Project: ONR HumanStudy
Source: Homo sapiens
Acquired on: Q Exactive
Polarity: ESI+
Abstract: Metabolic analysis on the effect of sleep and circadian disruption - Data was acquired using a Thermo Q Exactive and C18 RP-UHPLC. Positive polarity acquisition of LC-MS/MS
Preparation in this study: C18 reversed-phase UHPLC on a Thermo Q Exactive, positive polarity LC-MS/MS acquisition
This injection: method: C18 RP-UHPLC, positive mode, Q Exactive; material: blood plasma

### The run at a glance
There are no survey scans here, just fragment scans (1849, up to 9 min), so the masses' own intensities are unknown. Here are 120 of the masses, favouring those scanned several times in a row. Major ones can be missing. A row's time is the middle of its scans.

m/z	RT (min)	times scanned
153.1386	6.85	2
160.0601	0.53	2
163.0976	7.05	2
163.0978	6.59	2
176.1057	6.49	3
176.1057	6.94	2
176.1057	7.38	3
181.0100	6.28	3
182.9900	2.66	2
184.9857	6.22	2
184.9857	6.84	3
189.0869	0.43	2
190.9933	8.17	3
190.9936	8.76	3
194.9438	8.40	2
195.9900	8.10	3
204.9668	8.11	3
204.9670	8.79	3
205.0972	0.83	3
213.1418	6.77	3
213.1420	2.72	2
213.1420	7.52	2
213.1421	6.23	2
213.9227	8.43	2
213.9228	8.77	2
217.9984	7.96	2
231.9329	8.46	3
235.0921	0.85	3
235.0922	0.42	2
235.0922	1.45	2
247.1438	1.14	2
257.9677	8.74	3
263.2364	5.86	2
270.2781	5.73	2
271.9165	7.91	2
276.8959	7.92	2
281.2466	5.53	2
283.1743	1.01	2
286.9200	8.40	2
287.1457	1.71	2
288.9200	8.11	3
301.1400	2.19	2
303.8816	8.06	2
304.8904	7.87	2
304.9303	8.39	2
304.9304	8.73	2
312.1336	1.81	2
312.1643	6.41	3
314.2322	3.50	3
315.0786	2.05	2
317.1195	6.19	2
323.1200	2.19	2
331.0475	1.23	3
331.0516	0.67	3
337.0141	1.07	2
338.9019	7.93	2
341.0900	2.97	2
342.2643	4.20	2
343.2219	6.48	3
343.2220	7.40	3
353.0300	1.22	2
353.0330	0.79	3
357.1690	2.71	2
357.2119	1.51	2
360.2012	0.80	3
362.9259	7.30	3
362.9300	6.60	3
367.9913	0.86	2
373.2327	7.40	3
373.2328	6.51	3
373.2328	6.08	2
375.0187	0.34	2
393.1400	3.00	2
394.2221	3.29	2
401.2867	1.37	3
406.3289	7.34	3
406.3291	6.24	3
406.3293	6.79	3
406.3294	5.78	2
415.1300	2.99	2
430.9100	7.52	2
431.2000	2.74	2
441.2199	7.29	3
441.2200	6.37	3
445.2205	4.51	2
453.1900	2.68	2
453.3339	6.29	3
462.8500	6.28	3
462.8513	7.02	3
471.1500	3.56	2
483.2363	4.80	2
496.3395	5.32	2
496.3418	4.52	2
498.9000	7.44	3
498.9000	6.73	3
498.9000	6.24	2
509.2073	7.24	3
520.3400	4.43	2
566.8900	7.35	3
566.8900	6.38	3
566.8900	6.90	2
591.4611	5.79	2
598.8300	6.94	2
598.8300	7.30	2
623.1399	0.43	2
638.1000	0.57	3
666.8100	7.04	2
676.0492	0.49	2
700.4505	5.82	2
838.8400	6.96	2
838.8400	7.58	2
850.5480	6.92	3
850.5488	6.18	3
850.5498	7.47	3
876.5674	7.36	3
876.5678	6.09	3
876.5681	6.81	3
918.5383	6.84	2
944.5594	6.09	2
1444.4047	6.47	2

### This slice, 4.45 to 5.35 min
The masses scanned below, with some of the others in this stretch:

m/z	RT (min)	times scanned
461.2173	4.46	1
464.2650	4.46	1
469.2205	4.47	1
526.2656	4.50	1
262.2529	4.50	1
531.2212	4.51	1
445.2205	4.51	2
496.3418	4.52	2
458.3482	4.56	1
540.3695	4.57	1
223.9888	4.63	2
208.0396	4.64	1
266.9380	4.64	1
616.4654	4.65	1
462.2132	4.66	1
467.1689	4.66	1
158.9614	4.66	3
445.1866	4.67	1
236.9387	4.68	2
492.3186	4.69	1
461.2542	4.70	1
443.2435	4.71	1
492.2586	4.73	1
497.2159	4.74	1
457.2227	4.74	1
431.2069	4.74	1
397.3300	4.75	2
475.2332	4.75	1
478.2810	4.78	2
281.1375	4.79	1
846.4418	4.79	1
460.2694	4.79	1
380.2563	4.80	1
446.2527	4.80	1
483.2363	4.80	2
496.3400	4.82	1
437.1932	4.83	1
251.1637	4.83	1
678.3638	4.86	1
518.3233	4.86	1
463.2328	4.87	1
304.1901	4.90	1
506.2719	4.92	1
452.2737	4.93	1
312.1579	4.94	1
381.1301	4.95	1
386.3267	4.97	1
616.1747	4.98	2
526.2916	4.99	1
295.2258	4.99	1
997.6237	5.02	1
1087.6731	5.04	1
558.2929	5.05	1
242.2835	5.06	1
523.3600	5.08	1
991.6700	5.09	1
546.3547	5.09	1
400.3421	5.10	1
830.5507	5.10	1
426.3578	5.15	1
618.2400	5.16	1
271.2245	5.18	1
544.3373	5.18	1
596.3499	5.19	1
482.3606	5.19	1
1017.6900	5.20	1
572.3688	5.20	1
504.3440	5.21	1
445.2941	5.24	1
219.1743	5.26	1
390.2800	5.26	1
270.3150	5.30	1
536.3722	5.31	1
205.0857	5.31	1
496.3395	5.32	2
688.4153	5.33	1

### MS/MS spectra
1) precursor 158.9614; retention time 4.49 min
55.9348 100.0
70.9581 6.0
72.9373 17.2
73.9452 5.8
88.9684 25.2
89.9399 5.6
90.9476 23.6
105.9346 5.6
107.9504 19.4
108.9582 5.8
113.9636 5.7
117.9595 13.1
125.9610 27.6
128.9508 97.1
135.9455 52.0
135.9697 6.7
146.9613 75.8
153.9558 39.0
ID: Reads as salt cluster ion.

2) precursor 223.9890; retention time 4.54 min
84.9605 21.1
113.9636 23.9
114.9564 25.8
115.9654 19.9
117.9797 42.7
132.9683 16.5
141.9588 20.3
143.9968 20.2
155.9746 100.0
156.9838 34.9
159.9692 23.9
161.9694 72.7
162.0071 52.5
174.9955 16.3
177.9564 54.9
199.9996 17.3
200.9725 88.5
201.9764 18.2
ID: Reads as inorganic or metal-containing ion. This scan alone may not settle the call.

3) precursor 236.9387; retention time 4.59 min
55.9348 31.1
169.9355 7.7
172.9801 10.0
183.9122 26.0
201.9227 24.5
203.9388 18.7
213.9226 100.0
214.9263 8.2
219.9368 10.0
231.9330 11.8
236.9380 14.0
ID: Reads as inorganic or metal-containing ion.

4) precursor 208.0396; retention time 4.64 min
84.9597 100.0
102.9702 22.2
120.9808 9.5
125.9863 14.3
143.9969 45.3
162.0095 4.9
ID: Reads as calcium adduct ion (CaC7H10N3O2+).

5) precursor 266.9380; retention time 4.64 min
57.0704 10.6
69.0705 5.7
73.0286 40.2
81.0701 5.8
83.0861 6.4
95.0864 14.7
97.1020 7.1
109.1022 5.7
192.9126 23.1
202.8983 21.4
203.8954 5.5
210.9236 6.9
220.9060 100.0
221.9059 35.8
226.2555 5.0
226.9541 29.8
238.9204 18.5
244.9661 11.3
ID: Reads as inorganic or metal-containing ion.

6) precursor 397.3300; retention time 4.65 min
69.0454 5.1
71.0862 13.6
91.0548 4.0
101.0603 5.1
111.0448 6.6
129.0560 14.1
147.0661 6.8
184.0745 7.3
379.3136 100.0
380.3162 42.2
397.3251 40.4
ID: By mass alone: 111.0448 C6H7O2+, 101.0603 C5H9O2+, 71.0862 C5H11+, 69.0454 C3H5N2+. No formula scored well. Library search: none.

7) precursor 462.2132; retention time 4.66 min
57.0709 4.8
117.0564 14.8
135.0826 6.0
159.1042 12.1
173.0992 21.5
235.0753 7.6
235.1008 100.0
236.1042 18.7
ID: Tentative composition C24H32NO8+.
Assigned peaks: 57.0709 C4H9+ | 235.0753 C16H11O2+

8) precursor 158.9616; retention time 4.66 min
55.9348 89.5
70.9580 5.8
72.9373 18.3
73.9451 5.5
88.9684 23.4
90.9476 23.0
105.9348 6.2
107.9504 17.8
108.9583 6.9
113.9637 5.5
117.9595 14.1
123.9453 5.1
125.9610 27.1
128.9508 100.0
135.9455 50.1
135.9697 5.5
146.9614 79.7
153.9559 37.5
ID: Reads as salt cluster ion.

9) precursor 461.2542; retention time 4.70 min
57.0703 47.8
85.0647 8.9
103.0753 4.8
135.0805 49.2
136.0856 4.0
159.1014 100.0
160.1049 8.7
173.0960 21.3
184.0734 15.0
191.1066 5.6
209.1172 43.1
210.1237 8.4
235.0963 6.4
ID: By mass alone: 57.0703 C4H9+. Formula candidates: C27H33N4O3+ 0.14. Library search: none.

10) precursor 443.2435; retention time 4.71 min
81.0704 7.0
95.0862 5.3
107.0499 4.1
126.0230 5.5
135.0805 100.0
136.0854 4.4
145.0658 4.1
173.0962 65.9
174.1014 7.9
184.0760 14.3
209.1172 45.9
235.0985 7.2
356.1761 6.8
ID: By mass alone: 95.0862 C7H11+, 81.0704 C6H9+. Formula candidates: C27H31N4O2+ 0.29. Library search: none.

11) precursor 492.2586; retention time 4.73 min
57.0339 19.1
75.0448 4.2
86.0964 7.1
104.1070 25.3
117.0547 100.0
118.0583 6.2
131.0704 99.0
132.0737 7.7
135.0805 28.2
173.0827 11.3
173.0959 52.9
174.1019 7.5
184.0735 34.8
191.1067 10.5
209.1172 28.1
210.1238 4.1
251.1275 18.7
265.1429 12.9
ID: By mass alone: 117.0547 C5H9O3+, 104.1070 C5H14NO+, 86.0964 C5H12N+, 57.0339 C3H5O+. Formula candidates: C26H38NO8+ 0.47. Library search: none.

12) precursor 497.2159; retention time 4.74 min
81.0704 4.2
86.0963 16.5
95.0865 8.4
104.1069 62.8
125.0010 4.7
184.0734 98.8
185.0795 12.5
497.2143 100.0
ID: By mass alone: 104.1069 C5H14NO+, 95.0865 C7H11+, 86.0963 C5H12N+. No formula scored well. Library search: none.

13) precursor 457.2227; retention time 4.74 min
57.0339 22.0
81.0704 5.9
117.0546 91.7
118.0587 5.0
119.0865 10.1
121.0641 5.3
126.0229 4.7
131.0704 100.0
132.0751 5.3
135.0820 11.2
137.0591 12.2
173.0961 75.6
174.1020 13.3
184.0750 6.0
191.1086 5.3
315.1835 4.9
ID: By mass alone: 119.0865 C9H11+, 117.0546 C5H9O3+, 81.0704 C6H9+, 57.0339 C3H5O+. No formula scored well. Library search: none.

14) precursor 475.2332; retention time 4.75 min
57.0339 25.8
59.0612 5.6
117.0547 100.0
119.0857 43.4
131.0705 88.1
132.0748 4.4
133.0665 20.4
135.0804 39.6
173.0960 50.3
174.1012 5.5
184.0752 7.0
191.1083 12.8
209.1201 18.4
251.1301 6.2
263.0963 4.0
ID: By mass alone: 119.0857 C9H11+, 117.0547 C5H9O3+, 59.0612 C2H7N2+, 57.0339 C3H5O+. No formula scored well. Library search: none.

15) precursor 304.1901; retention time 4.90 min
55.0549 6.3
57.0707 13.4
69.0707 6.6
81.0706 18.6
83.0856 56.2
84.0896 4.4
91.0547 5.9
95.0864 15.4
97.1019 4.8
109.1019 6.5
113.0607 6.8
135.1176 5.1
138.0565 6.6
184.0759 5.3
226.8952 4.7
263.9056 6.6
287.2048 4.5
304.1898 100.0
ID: Tentative composition C18H26NO3+.
Assigned peaks: 55.0549 C4H7+ | 57.0707 C4H9+ | 69.0707 C5H9+ | 81.0706 C6H9+ | 83.0856 C6H11+ | 91.0547 C7H7+ | 95.0864 C7H11+ | 97.1019 C7H13+ | 109.1019 C8H13+ (C10H13NO3 lost) | 113.0607 C6H9O2+ (C12H17NO lost) | 135.1176 C10H15+ (C8H11NO3 lost) | 304.1898 precursor

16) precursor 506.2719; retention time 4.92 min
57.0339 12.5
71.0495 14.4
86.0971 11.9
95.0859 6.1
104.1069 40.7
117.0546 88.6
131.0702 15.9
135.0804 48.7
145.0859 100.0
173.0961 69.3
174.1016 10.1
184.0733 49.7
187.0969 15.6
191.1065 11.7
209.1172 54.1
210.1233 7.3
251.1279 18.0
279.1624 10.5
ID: By mass alone: 117.0546 C5H9O3+, 104.1069 C5H14NO+, 95.0859 C7H11+, 86.0971 C5H12N+, 57.0339 C3H5O+. No formula scored well. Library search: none.

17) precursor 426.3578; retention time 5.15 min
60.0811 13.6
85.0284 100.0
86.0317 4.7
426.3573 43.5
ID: Composition C25H48NO4+; not identified further. Likely class: Fatty Acyls.
Assigned peaks: 60.0811 C3H10N+ | 85.0284 C4H5O2+ | 426.3573 precursor

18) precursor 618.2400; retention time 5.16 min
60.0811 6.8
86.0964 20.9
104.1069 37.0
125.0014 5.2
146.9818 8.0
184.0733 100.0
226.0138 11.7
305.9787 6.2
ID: By mass alone: 104.1069 C5H14NO+, 86.0964 C5H12N+, 60.0811 C3H10N+. No formula scored well. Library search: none.

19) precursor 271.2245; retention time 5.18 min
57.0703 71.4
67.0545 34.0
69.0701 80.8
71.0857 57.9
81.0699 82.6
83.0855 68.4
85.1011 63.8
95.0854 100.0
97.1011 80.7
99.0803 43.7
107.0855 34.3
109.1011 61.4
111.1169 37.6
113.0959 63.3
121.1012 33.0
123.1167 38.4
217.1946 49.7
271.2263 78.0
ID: Composition C16H31O3+; not identified further.
Assigned peaks: 57.0703 C4H9+ | 67.0545 C5H7+ | 69.0701 C5H9+ | 71.0857 C5H11+ | 81.0699 C6H9+ (C10H22O3 lost) | 83.0855 C6H11+ (C10H20O3 lost) | 85.1011 C6H13+ (C10H18O3 lost) | 95.0854 C7H11+ (C9H20O3 lost) | 97.1011 C7H13+ (C9H18O3 lost) | 99.0803 C6H11O+ (C10H20O2 lost) | 107.0855 C8H11+ | 109.1011 C8H13+ (C8H18O3 lost) | 111.1169 C8H15+ (C8H16O3 lost) | 113.0959 C7H13O+ (C9H18O2 lost) | 121.1012 C9H13+ | 123.1167 C9H15+ (C7H16O3 lost) | 217.1946 C16H25+ (3 H2O lost) | 271.2263 precursor

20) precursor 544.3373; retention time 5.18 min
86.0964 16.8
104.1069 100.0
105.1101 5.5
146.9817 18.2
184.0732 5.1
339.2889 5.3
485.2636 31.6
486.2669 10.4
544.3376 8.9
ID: [M+Na]+ of LPC 18:1, C26H52NO7P; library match, given at the level the spectrum supports. Double-bond position and branching are not determined. (lysophosphatidylcholine).
Assigned peaks: 86.0964 C5H12N+ | 104.1069 C5H14NO+ | 146.9817 C2H5NaO4P+ | 485.2636 C23H43NaO7P+ (C3H9N lost) | 544.3376 precursor

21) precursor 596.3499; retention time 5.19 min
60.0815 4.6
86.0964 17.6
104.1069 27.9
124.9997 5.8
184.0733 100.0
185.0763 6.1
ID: Likely the lipid PC 20:1;O2 (C28H54NO10P, [M+H]+).
Assigned peaks: 60.0815 C3H10N+ | 86.0964 C5H12N+ | 104.1069 C5H14NO+ | 124.9997 C2H6O4P+ | 184.0733 C5H15NO4P+

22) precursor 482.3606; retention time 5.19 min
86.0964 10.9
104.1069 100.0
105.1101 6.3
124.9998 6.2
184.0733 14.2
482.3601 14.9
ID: C24H52NO6P, seen as [M+H]+: LPC O-16:0. Class: ether lysophosphatidylcholine.
Assigned peaks: 86.0964 C5H12N+ | 104.1069 C5H14NO+ | 124.9998 C2H6O4P+ | 184.0733 C5H15NO4P+ | 482.3601 precursor

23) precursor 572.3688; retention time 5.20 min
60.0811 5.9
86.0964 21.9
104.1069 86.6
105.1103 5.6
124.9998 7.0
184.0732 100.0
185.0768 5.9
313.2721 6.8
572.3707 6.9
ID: Lipid: LPC 22:4 (C30H54NO7P, [M+H]+).
Assigned peaks: 60.0811 C3H10N+ | 86.0964 C5H12N+ | 104.1069 C5H14NO+ | 124.9998 C2H6O4P+ | 184.0732 C5H15NO4P+ | 313.2721 C19H37O3+ | 572.3707 precursor

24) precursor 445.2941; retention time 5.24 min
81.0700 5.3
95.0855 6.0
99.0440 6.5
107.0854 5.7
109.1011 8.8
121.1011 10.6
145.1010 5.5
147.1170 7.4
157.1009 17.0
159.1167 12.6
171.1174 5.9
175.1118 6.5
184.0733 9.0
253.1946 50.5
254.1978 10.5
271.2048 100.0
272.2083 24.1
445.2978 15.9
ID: Ion C27H41O5+, likely [M+H]+ of C27H40O5; structure open. Likely class: Steroids and steroid derivatives.
Assigned peaks: 81.0700 C6H9+ | 95.0855 C7H11+ | 99.0440 C5H7O2+ | 107.0854 C8H11+ | 109.1011 C8H13+ | 121.1011 C9H13+ | 145.1010 C11H13+ | 147.1170 C11H15+ | 157.1009 C12H13+ | 159.1167 C12H15+ | 171.1174 C13H15+ | 175.1118 C12H15O+ | 253.1946 C19H25+ (C8H16O5 lost) | 271.2048 C19H27O+ (C8H14O4 lost) | 445.2978 precursor

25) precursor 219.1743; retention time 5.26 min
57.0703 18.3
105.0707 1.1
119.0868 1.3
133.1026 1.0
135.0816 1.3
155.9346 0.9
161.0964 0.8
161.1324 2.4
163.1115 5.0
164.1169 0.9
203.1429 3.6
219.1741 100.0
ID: Composition C15H23O+; not identified further.
Assigned peaks: 57.0703 C4H9+ (C11H14O lost) | 105.0707 C8H9+ (C7H14O lost) | 119.0868 C9H11+ (C6H12O lost) | 135.0816 C9H11O+ (C6H12 lost) | 161.0964 C11H13O+ (C4H10 lost) | 161.1324 C12H17+ (C3H6O lost) | 163.1115 C11H15O+ (C4H8 lost) | 203.1429 C14H19O+ (CH4 lost) | 219.1741 precursor

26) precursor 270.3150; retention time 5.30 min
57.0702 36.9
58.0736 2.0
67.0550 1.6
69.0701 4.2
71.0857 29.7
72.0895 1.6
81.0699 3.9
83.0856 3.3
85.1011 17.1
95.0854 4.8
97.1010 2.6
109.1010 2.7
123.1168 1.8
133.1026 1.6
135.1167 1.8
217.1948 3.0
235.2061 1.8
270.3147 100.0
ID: Composition C18H40N+; not identified further. Likely class: Organonitrogen compounds.
Assigned peaks: 57.0702 C4H9+ | 69.0701 C5H9+ | 71.0857 C5H11+ (C13H29N lost) | 83.0856 C6H11+ | 85.1011 C6H13+ (C12H27N lost) | 97.1010 C7H13+ | 270.3147 precursor

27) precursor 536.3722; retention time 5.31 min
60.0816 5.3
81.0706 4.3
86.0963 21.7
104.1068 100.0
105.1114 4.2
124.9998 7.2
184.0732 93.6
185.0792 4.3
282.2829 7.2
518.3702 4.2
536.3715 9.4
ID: Fragments are those of a lysophosphatidylcholine. Mass fits LPC 19:1, C27H54NO7P, as [M+H]+.
Assigned peaks: 60.0816 C3H10N+ | 81.0706 C6H9+ | 86.0963 C5H12N+ | 104.1068 C5H14NO+ | 124.9998 C2H6O4P+ | 184.0732 C5H15NO4P+ | 536.3715 precursor

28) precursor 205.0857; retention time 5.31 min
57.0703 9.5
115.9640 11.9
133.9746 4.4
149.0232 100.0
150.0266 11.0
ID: Composition C12H13O3+; not identified further.
Assigned peaks: 57.0703 C4H9+ (C8H4O3 lost) | 149.0232 C8H5O3+ (C4H8 lost)
Candidates for C12H14O4 [M+H-H2O]+, with the chance of each: Monobutyl phthalate, CCCCOC(=O)c1ccccc1C(=O)O, p=0.40 | none of these, p=0.60

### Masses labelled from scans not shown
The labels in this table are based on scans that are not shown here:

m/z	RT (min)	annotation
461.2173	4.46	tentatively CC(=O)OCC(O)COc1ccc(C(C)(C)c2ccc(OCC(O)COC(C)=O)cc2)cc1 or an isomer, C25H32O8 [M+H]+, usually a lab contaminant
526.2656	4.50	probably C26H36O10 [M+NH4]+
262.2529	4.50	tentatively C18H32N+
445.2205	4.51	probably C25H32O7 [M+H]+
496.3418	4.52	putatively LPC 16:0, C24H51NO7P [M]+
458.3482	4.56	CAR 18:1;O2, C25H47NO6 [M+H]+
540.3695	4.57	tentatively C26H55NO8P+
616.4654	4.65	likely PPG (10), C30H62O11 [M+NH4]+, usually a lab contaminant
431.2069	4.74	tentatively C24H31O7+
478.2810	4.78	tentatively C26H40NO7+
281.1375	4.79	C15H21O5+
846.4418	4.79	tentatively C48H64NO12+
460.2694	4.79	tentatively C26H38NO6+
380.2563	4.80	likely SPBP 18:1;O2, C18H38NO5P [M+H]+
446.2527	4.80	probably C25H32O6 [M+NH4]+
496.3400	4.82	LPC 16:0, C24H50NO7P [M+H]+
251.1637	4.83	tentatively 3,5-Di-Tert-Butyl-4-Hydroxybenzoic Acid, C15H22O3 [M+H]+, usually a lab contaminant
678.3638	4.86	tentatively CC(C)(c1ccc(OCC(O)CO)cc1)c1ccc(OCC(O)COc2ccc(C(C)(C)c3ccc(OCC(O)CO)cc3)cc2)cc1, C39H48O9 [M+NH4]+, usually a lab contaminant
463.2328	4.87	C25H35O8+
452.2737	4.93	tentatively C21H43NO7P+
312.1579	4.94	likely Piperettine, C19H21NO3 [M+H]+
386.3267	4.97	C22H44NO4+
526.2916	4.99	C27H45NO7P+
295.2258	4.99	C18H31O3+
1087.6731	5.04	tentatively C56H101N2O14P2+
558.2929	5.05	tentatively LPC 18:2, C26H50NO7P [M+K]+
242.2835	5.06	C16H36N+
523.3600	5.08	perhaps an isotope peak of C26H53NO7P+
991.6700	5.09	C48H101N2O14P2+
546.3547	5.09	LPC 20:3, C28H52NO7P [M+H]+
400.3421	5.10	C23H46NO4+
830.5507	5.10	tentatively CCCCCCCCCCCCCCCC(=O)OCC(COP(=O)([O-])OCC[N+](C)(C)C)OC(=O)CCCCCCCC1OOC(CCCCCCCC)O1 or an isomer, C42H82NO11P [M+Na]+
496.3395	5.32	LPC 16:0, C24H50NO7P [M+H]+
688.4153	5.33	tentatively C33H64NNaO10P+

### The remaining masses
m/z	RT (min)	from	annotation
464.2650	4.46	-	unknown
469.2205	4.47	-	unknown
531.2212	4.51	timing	probably [M+Na]+ of the molecule that gives 526.2656 (C26H36O10)
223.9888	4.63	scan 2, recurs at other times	probably an inorganic or metal-containing ion (perhaps background, or a peak's tail)
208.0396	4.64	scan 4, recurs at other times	probably a calcium adduct ion (perhaps background, or a peak's tail)
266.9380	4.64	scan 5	probably an inorganic or metal-containing ion
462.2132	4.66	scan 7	tentatively C24H32NO8+
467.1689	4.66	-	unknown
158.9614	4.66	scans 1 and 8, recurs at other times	probably a salt cluster ion (perhaps background, or a peak's tail)
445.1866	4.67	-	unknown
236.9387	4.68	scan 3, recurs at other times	probably an inorganic or metal-containing ion (perhaps background, or a peak's tail)
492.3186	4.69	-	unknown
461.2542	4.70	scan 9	unknown
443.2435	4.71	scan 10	unknown
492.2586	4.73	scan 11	unknown
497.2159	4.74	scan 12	unknown
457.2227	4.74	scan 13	unknown
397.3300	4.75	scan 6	unknown
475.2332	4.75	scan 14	unknown
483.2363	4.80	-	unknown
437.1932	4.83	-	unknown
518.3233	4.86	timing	probably [M+Na]+ of the molecule that gives 496.3400 (LPC 16:0)
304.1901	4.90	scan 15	tentatively C18H26NO3+
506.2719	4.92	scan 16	unknown
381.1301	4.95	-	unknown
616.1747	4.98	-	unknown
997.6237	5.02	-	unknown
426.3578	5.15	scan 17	C25H48NO4+
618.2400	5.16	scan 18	unknown
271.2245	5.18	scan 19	C16H31O3+
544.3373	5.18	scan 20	putatively LPC 18:1, C26H52NO7P [M+Na]+
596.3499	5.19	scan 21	likely PC 20:1;O2, C28H54NO10P [M+H]+
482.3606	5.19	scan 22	putatively LPC O-16:0, C24H52NO6P [M+H]+
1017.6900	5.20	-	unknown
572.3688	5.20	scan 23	LPC 22:4, C30H54NO7P [M+H]+
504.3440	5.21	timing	probably [M+Na]+ of the molecule that gives 482.3606 (putatively LPC O-16:0)
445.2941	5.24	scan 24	probably C27H40O5 [M+H]+
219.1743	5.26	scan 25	C15H23O+
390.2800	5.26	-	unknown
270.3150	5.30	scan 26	C18H40N+
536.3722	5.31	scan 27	LPC 19:1, C27H54NO7P [M+H]+
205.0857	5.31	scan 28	C12H13O3+

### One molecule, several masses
- At 4.50 min, 2 masses probably come from one molecule, C26H36O10: 526.2656 [M+NH4]+ and 531.2212 [M+Na]+.
- At 4.82 min, 2 masses probably come from one molecule, LPC 16:0 (C24H50NO7P): 496.3400 [M+H]+ and 518.3233 [M+Na]+.
- At 5.19 min, 2 masses probably come from one molecule, putatively LPC O-16:0 (C24H52NO6P): 482.3606 [M+H]+ and 504.3440 [M+Na]+.